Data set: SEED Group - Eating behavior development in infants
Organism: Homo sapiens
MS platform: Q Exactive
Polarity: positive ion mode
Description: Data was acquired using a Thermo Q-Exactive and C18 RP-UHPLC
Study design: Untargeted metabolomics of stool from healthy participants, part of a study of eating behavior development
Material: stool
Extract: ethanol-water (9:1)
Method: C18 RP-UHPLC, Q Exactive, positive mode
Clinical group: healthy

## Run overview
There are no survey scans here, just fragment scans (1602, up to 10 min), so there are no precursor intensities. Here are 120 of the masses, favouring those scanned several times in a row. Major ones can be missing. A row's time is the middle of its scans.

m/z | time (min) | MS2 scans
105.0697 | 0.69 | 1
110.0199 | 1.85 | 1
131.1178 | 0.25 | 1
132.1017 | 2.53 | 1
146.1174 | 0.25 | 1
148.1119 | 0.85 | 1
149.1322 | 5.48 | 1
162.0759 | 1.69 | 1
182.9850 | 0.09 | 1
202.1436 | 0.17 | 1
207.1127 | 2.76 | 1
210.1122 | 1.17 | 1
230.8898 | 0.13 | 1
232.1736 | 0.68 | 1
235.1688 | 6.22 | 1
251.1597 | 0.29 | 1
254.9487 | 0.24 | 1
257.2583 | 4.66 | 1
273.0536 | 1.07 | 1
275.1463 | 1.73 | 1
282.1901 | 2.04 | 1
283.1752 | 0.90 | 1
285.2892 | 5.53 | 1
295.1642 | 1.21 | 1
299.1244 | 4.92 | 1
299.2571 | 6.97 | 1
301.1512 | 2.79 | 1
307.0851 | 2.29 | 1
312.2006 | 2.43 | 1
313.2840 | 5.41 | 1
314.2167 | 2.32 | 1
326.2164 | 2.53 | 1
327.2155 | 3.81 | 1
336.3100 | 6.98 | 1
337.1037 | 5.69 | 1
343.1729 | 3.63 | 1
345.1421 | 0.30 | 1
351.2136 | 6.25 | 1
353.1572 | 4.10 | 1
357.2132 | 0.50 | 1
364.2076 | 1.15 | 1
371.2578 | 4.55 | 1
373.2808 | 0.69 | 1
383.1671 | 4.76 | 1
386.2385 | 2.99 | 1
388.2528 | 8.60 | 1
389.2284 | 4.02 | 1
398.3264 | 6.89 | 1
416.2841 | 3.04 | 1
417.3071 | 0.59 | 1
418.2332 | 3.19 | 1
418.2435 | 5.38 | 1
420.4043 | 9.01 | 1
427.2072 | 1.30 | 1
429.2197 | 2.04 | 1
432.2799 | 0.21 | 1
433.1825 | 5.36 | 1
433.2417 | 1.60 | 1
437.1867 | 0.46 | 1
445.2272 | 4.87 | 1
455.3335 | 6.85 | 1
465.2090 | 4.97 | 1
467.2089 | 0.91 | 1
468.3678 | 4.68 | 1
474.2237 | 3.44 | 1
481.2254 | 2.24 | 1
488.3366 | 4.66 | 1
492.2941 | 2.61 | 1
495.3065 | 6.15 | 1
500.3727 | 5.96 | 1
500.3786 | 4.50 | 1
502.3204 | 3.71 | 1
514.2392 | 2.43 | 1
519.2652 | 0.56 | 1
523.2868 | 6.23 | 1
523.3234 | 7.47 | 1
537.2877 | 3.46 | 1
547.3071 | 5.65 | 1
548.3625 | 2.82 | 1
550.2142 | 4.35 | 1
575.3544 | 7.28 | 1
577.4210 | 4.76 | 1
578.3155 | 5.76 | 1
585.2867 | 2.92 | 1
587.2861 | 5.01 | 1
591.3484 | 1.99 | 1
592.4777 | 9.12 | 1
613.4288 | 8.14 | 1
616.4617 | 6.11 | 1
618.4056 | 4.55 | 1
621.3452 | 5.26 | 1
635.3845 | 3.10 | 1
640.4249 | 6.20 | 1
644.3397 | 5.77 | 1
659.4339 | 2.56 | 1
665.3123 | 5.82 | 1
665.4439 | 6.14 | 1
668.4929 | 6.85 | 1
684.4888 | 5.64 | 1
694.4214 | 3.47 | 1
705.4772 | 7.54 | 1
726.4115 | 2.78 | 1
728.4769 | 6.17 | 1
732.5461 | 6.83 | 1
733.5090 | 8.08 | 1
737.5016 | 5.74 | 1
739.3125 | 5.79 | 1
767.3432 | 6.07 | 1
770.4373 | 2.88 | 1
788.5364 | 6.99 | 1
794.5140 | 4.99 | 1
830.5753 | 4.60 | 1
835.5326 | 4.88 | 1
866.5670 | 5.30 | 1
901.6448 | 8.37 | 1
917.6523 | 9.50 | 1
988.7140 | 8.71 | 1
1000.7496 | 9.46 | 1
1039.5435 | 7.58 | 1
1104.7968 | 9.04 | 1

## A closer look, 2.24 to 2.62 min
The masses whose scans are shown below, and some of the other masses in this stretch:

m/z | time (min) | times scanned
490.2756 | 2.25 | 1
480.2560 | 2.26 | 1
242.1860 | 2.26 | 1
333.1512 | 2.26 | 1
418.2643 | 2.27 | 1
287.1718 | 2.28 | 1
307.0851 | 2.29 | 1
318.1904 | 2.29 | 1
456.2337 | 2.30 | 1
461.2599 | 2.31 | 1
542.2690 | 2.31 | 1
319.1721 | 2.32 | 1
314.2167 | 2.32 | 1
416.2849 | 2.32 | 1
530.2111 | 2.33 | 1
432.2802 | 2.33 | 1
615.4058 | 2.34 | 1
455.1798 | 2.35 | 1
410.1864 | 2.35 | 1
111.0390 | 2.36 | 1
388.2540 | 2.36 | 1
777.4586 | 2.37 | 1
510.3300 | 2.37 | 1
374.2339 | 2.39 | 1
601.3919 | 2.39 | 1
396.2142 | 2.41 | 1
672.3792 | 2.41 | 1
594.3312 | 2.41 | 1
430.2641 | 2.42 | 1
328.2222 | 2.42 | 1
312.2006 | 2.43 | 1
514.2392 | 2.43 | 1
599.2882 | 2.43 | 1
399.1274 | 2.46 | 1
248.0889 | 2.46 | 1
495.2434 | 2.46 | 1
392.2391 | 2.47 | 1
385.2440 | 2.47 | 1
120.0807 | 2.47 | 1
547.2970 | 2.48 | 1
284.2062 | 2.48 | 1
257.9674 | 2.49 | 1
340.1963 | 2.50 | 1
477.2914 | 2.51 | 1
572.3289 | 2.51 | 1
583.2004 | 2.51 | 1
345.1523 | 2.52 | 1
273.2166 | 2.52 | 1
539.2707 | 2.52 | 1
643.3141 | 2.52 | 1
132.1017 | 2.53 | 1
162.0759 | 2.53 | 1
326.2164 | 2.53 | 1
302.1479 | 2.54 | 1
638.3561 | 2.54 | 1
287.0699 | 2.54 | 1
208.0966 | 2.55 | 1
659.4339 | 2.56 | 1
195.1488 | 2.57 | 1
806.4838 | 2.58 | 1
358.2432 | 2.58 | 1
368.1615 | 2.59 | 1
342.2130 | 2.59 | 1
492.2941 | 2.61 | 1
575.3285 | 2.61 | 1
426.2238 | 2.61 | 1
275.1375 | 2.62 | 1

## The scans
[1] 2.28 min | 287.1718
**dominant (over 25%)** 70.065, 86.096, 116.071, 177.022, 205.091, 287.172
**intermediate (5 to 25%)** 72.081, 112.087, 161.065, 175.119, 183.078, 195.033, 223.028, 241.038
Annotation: Tentative composition C12H23N4O4+. This scan alone may not settle the call.

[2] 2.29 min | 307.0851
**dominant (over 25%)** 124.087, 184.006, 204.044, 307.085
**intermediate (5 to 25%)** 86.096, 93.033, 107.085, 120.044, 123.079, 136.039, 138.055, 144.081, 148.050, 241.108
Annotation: Likely Cc1cc(C)nc(NS(=O)(=O)c2ccc(NC=O)cc2)n1 (C13H14N4O3S, [M+H]+). Likely class: Benzene and substituted derivatives.
Chance of each structure for C13H14N4O3S [M+H]+: Cc1cc(C)nc(NS(=O)(=O)c2ccc(NC=O)cc2)n1: 0.71; something else: 0.29

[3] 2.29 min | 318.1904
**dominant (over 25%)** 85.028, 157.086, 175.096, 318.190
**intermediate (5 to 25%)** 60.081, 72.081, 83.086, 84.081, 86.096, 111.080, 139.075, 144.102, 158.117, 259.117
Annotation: Fragments: 175.096 C8H15O4+, 157.086 C8H13O3+, 85.028 C4H5O2+. [M+H]+ of CAR 8:1;O2, C15H27NO6 (rule-based lipid annotation).

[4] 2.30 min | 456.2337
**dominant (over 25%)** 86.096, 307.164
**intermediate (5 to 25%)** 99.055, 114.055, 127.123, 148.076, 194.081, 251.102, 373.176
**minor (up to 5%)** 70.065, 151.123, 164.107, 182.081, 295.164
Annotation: Low-mass fragments fit 127.123 C7H15N2+, 114.055 C5H8NO2+, 99.055 C4H7N2O+, 86.096 C5H12N+. Tentative formulas, best first: C21H34N3O8+ 0.59. Top candidate: [M+H]+ of C21H33N3O8. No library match.

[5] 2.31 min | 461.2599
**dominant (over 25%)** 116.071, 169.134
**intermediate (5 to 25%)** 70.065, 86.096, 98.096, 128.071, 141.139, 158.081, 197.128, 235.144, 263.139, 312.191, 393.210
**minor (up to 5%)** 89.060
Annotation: Likely formula C20H36N4O8 ([M+H]+, ion C20H37N4O8+). This scan alone may not settle the call.

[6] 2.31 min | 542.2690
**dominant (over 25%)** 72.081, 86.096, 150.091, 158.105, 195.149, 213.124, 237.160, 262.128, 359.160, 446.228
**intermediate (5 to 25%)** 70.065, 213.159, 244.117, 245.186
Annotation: Tentative composition C25H40N3O10+. This ion alone may not settle the call.

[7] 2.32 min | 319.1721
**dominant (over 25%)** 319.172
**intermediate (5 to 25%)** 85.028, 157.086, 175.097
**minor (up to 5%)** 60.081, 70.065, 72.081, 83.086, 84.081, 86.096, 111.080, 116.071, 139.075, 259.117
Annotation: Low-mass fragments fit 111.080 C7H11O+, 86.096 C5H12N+, 85.028 C4H5O2+, 83.086 C6H11+, 60.081 C3H10N+. No formula scored well. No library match.

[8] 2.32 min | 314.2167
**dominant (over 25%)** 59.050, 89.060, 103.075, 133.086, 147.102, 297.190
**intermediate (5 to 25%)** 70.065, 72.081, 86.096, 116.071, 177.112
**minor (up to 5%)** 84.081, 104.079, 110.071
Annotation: Mass differences fit NH3 to 297.190. Assigned ions: 103.075 C5H11O2+, 59.050 C3H7O+. Likely hexaethylene glycol monomethyl ether, COCCOCCOCCOCCOCCOCCO (C13H28O7, [M+NH4]+). Likely class: Organooxygen compounds.
Chance of each structure for C13H28O7 [M+NH4]+: hexaethylene glycol monomethyl ether, COCCOCCOCCOCCOCCOCCO: 0.78; something else: 0.22

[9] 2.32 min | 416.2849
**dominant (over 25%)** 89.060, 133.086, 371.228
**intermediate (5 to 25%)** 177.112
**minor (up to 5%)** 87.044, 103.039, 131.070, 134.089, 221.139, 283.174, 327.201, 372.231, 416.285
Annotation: Mass differences fit C2H7N to 371.228. Fragment formulas: 371.228 C16H35O9+, 177.112 C8H17O4+, 89.060 C4H9O2+. Likely formula C18H38O9 ([M+NH4]+, ion C18H42NO9+).
Chance of each structure for C18H38O9 [M+NH4]+: 3,6,9,12,15,18,21,24-octaoxahexacosan-1-ol, CCOCCOCCOCCOCCOCCOCCOCCOCCO: 0.41; something else: 0.59

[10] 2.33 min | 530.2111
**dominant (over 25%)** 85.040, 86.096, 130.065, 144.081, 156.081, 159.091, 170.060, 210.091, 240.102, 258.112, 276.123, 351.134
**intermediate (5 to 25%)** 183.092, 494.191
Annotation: Mass differences fit 2 H2O to 494.191. Fragment formulas: 258.112 C15H16NO3+, 240.102 C15H14NO2+. Likely formula C26H31N3O9 ([M+H]+, ion C26H32N3O9+).
Chance of each structure for C26H31N3O9 [M+H]+: NC(Cc1cn(C2OC(CO)C(O)C(O)C2O)c2ccccc12)C(=O)NC(Cc1ccc(O)cc1)C(=O)O (in silico): 0.06; NC(Cc1c(C2OC(CO)C(O)C(O)C2O)[nH]c2ccccc12)C(=O)NC(Cc1ccc(O)cc1)C(=O)O (in silico): 0.05; something else: 0.89

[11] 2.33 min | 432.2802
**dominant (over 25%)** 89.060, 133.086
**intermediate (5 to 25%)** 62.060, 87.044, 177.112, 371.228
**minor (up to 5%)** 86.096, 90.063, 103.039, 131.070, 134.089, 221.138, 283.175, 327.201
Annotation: Fragments: 371.228 C16H35O9+, 177.112 C8H17O4+, 89.060 C4H9O2+, 87.044 C4H7O2+. Likely Nonaethylene glycol, OCCOCCOCCOCCOCCOCCOCCOCCOCCO (C18H38O10, [M+NH4]+). Likely class: Organooxygen compounds.
Chance of each structure for C18H38O10 [M+NH4]+: Nonaethylene glycol, OCCOCCOCCOCCOCCOCCOCCOCCOCCO: 0.86; something else: 0.14

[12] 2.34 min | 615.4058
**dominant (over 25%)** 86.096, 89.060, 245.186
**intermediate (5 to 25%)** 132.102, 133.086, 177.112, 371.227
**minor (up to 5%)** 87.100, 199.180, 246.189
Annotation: Low-mass fragments fit 132.102 C6H14NO2+, 89.060 C4H9O2+, 86.096 C5H12N+. Tentative formulas, best first: C28H59N2O12+ 0.24. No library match.

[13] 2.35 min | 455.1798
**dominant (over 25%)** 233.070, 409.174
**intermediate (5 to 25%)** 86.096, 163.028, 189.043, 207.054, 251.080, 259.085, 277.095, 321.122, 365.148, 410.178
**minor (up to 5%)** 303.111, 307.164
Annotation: Reads as metal adduct ion.

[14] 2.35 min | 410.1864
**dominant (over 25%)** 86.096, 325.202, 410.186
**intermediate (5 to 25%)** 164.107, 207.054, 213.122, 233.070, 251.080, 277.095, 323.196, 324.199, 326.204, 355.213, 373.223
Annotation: Low-mass fragments fit 164.107 C10H14NO+, 86.096 C5H12N+. No formula scored well. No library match.

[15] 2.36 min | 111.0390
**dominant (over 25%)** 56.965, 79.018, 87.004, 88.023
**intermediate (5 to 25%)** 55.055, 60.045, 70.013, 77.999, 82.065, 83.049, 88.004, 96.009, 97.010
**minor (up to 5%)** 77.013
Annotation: Low-mass fragments fit 60.045 C2H6NO+. No formula scored well. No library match.

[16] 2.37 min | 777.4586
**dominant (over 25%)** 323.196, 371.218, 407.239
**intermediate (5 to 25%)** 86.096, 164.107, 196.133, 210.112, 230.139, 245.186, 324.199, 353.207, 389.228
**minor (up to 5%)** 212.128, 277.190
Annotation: Low-mass fragments fit 164.107 C10H14NO+, 86.096 C5H12N+. No formula scored well. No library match.

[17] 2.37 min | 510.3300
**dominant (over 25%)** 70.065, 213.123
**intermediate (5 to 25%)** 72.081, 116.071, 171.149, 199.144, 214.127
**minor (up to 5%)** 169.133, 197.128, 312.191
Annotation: Fragments: 213.123 C10H17N2O3+, 116.071 C5H10NO2+, 70.065 C4H8N+. Tentatively CC(C)C(N)C(=O)NC(C(=O)NC(C(=O)N1CCCC1C(=O)N1CCCC1C(=O)O)C(C)C)C(C)C or a related isomer (C25H43N5O6, [M+H]+). Likely class: Polypeptides.

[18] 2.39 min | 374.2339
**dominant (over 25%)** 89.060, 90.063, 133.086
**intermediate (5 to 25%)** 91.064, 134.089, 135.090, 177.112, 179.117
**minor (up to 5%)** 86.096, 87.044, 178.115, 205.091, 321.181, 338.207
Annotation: Low-mass fragments fit 89.060 C4H9O2+. No formula scored well. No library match.

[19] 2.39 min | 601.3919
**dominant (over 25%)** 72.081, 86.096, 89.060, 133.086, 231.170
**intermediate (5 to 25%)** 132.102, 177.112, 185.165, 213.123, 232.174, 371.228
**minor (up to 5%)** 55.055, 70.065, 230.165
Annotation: Low-mass fragments fit 132.102 C6H14NO2+, 89.060 C4H9O2+, 86.096 C5H12N+, 72.081 C4H10N+. No formula scored well. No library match.

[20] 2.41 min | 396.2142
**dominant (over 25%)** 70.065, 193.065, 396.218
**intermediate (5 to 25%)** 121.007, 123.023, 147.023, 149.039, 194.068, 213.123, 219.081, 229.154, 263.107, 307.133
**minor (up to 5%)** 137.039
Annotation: Low-mass fragments fit 70.065 C4H8N+. No formula scored well. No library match.

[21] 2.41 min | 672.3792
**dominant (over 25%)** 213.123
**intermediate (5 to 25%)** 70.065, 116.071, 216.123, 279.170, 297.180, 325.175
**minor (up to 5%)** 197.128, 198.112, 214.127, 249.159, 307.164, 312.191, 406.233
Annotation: Tentative composition C31H54N5O11+. This ion alone may not settle the call.

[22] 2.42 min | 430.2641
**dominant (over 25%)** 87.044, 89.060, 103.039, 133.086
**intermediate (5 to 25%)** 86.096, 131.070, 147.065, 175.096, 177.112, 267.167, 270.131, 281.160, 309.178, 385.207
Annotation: Mass differences fit C2H7N to 385.207. Assigned product ions: 103.039 C4H7O3+, 89.060 C4H9O2+, 87.044 C4H7O2+. [M+NH4]+ of C18H36O10; best candidate, uncertain: CCOC(=O)COCCOCCOCCOCCOCCOCCOCCO. Likely class: Carboxylic acids and derivatives.
Chance of each structure for C18H36O10 [M+NH4]+: CCOC(=O)COCCOCCOCCOCCOCCOCCOCCO: 0.67; COC(=O)CCOCCOCCOCCOCCOCCOCCOCCO: 0.05; something else: 0.28

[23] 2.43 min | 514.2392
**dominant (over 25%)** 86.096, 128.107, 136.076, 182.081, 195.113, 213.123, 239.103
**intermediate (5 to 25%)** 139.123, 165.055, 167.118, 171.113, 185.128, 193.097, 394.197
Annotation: Likely formula C23H35N3O10 ([M+H]+, ion C23H36N3O10+).

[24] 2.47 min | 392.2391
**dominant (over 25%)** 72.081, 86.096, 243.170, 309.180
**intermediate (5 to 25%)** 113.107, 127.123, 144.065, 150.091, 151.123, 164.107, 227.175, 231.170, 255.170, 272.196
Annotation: Low-mass fragments fit 164.107 C10H14NO+, 151.123 C9H15N2+, 127.123 C7H15N2+, 86.096 C5H12N+, 72.081 C4H10N+. Tentative formulas, best first: C17H34N3O7+ 0.24. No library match.

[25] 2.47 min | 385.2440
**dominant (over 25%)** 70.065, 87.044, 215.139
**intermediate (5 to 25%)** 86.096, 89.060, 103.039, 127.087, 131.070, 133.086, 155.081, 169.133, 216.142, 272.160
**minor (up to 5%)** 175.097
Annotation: Fragment formulas: 215.139 C10H19N2O3+, 87.044 C4H7O2+, 70.065 C4H8N+. Likely formula C18H32N4O5 ([M+H]+, ion C18H33N4O5+). Likely class: Polypeptides.
Chance of each structure for C18H32N4O5 [M+H]+: CCC(C)C(NC(=O)CN)C(=O)N1CCCC1C(=O)NC(C(=O)O)C(C)C (in silico): 0.13; CC(C)CC(NC(=O)CN)C(=O)N1CCCC1C(=O)NC(C(=O)O)C(C)C (in silico): 0.05; something else: 0.82

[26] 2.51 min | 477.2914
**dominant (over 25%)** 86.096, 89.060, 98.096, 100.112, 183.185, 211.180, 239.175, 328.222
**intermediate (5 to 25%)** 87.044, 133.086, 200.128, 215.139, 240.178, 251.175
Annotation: Low-mass fragments fit 100.112 C6H14N+, 98.096 C6H12N+, 89.060 C4H9O2+, 87.044 C4H7O2+, 86.096 C5H12N+. Tentative formulas, best first: C21H41N4O8+ 0.16. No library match.

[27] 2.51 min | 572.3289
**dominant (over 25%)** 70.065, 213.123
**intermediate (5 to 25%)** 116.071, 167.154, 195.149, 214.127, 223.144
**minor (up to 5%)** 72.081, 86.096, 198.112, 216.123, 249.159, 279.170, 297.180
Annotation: Low-mass fragments fit 167.154 C10H19N2+, 116.071 C5H10NO2+, 70.065 C4H8N+. Tentative formulas, best first: C26H46N5O9+ 0.30. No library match.

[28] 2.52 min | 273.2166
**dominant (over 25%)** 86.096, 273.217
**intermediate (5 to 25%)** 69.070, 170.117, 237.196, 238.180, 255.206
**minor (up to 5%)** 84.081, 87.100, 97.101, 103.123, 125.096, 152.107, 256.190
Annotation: Fragment formulas: 255.206 C14H27N2O2+, 237.196 C14H25N2O+, 86.096 C5H12N+. Likely formula C14H28N2O3 ([M+H]+, ion C14H29N2O3+). Likely class: Fatty Acyls.
Chance of each structure for C14H28N2O3 [M+H]+: NCCCCCNC(=O)CCCCCCCC(=O)O (in silico): 0.20; something else: 0.80

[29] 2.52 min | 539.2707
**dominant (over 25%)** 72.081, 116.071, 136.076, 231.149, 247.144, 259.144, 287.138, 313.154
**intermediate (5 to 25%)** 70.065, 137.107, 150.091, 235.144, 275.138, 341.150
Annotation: Low-mass fragments fit 150.091 C9H12NO+, 136.076 C8H10NO+, 116.071 C5H10NO2+, 72.081 C4H10N+, 70.065 C4H8N+. Tentative formulas, best first: C25H39N4O9+ 0.15. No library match.

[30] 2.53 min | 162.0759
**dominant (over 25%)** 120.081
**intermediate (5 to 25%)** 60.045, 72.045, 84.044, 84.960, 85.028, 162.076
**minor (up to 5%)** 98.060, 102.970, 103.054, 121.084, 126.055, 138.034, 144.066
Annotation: Fragment formulas: 85.028 C4H5O2+, 84.044 C4H6NO+, 72.045 C3H6NO+, 60.045 C2H6NO+. Composition C6H12NO4+; not identified further. Some main peaks are unassigned, so the spectrum may be mixed.

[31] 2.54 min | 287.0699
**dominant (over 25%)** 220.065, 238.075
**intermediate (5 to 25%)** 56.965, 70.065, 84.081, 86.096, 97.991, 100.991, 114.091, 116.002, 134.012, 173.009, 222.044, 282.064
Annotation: Low-mass fragments fit 114.091 C6H12NO+, 86.096 C5H12N+, 84.081 C5H10N+, 70.065 C4H8N+. No formula scored well. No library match.

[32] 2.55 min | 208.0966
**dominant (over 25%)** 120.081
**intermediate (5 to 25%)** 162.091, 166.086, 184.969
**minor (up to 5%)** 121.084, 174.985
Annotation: The precursor loses C2H2O (ketene) to 166.086, CH2O2 (formic acid (or H2O + CO)) to 162.091. Diagnostic: 120.081 phenylalanine immonium. [M+H]+ of N-acetylphenylalanine (C11H13NO3); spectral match. CC(=O)NC(Cc1ccccc1)C(=O)O

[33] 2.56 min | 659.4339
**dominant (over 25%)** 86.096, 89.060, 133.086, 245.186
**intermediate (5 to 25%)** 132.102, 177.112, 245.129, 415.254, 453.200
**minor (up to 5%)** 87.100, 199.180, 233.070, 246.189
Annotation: Low-mass fragments fit 132.102 C6H14NO2+, 89.060 C4H9O2+, 86.096 C5H12N+. No formula scored well. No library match.

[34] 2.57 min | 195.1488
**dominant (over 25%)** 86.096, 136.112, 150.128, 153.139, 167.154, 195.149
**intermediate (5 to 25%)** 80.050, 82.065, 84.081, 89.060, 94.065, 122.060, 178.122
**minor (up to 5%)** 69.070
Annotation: Peaks explained: 153.139 C9H17N2+, 150.128 C10H16N+, 136.112 C9H14N+. Composition C11H19N2O+; not identified further.

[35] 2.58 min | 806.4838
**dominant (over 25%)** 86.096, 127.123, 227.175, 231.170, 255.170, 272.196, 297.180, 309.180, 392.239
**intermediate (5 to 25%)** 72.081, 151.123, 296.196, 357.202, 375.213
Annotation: Low-mass fragments fit 151.123 C9H15N2+, 127.123 C7H15N2+, 86.096 C5H12N+, 72.081 C4H10N+. No formula scored well. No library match.

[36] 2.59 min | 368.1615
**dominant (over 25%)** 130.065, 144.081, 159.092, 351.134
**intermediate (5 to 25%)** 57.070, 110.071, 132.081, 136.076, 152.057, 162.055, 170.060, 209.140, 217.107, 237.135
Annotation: Assigned ions: 159.092 C10H11N2+, 144.081 C10H10N+. Tentatively Tryptophyltyrosine, NC(Cc1c[nH]c2ccccc12)C(=O)NC(Cc1ccc(O)cc1)C(=O)O or a related isomer (C20H21N3O4, [M+H]+).

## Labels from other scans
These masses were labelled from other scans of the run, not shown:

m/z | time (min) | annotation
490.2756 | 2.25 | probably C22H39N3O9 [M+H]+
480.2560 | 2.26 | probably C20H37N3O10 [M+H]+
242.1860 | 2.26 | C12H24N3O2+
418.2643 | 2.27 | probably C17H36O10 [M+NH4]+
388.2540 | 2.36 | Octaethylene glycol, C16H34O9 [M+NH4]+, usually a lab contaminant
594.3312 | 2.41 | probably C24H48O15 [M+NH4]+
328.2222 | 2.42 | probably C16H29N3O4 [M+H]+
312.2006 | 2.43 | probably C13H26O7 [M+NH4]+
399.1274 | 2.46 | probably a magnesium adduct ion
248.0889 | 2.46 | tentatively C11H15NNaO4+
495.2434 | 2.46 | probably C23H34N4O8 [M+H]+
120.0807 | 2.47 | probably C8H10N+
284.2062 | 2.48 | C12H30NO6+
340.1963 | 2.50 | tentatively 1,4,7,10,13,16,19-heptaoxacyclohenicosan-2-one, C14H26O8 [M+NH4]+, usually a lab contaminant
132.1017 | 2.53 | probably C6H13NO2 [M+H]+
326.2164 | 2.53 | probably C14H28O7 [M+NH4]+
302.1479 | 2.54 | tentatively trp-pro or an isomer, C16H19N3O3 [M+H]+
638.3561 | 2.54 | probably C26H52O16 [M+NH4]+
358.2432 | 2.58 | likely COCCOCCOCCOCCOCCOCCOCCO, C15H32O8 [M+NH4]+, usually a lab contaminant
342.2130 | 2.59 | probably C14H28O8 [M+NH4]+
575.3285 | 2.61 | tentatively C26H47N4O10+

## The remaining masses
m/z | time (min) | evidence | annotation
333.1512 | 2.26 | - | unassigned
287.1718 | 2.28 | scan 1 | tentatively C12H23N4O4+
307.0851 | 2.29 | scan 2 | likely Cc1cc(C)nc(NS(=O)(=O)c2ccc(NC=O)cc2)n1, C13H14N4O3S [M+H]+
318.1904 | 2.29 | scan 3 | CAR 8:1;O2, C15H27NO6 [M+H]+
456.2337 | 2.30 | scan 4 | unassigned
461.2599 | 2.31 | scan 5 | probably C20H36N4O8 [M+H]+
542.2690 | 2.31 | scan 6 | tentatively C25H40N3O10+
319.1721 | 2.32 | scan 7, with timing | probably [M+Na]+ of the molecule that gives 314.2167 (likely hexaethylene glycol monomethyl ether), usually a lab contaminant
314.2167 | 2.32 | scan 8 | likely hexaethylene glycol monomethyl ether, C13H28O7 [M+NH4]+, usually a lab contaminant
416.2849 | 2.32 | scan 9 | probably C18H38O9 [M+NH4]+
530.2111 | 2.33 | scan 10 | probably C26H31N3O9 [M+H]+
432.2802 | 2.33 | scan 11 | likely Nonaethylene glycol, C18H38O10 [M+NH4]+, usually a lab contaminant
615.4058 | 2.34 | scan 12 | unassigned
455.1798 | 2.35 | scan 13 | probably a metal adduct ion
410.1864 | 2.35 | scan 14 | unassigned
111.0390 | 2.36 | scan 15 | unassigned
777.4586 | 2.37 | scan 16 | unassigned
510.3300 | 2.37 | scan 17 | tentatively CC(C)C(N)C(=O)NC(C(=O)NC(C(=O)N1CCCC1C(=O)N1CCCC1C(=O)O)C(C)C)C(C)C or an isomer, C25H43N5O6 [M+H]+
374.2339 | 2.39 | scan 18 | unassigned
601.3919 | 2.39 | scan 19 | unassigned
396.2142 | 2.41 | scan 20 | unassigned
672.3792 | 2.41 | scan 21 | tentatively C31H54N5O11+
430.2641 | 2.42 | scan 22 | tentatively CCOC(=O)COCCOCCOCCOCCOCCOCCOCCO, C18H36O10 [M+NH4]+, usually a lab contaminant
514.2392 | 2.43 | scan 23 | probably C23H35N3O10 [M+H]+
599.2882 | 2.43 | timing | probably [M+Na]+ of the molecule that gives 594.3312 (C24H48O15)
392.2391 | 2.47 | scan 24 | unassigned
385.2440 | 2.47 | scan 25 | probably C18H32N4O5 [M+H]+
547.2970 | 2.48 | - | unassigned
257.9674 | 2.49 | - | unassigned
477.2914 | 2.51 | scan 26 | unassigned
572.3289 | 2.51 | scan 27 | unassigned
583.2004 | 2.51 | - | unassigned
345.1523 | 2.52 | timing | probably [M+Na]+ of the molecule that gives 340.1963 (C14H26O8), usually a lab contaminant
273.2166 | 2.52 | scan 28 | probably C14H28N2O3 [M+H]+
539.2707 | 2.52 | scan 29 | unassigned
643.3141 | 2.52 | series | probably an ethoxylated polymer, in a series with steps of C2H4O
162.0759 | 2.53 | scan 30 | probably C6H12NO4+ (the spectrum may be mixed)
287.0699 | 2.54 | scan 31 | unassigned
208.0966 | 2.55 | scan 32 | putatively N-acetylphenylalanine, C11H13NO3 [M+H]+
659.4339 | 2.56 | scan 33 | unassigned
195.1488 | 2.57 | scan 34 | C11H19N2O+
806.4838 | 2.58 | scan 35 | unassigned
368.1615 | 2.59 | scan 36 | tentatively Tryptophyltyrosine or an isomer, C20H21N3O4 [M+H]+
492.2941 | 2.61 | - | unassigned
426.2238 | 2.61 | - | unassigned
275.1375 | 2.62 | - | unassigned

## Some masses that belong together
- At 2.32 min, 2 masses probably come from one molecule, likely hexaethylene glycol monomethyl ether (C13H28O7), usually a lab contaminant: 314.2167 [M+NH4]+ and 319.1721 [M+Na]+.
- At 2.41 min, 2 masses probably come from one molecule, C24H48O15: 594.3312 [M+NH4]+ and 599.2882 [M+Na]+.
- At 2.50 min, 2 masses probably come from one molecule, tentatively 1,4,7,10,13,16,19-heptaoxacyclohenicosan-2-one (C14H26O8), usually a lab contaminant: 340.1963 [M+NH4]+ and 345.1523 [M+Na]+.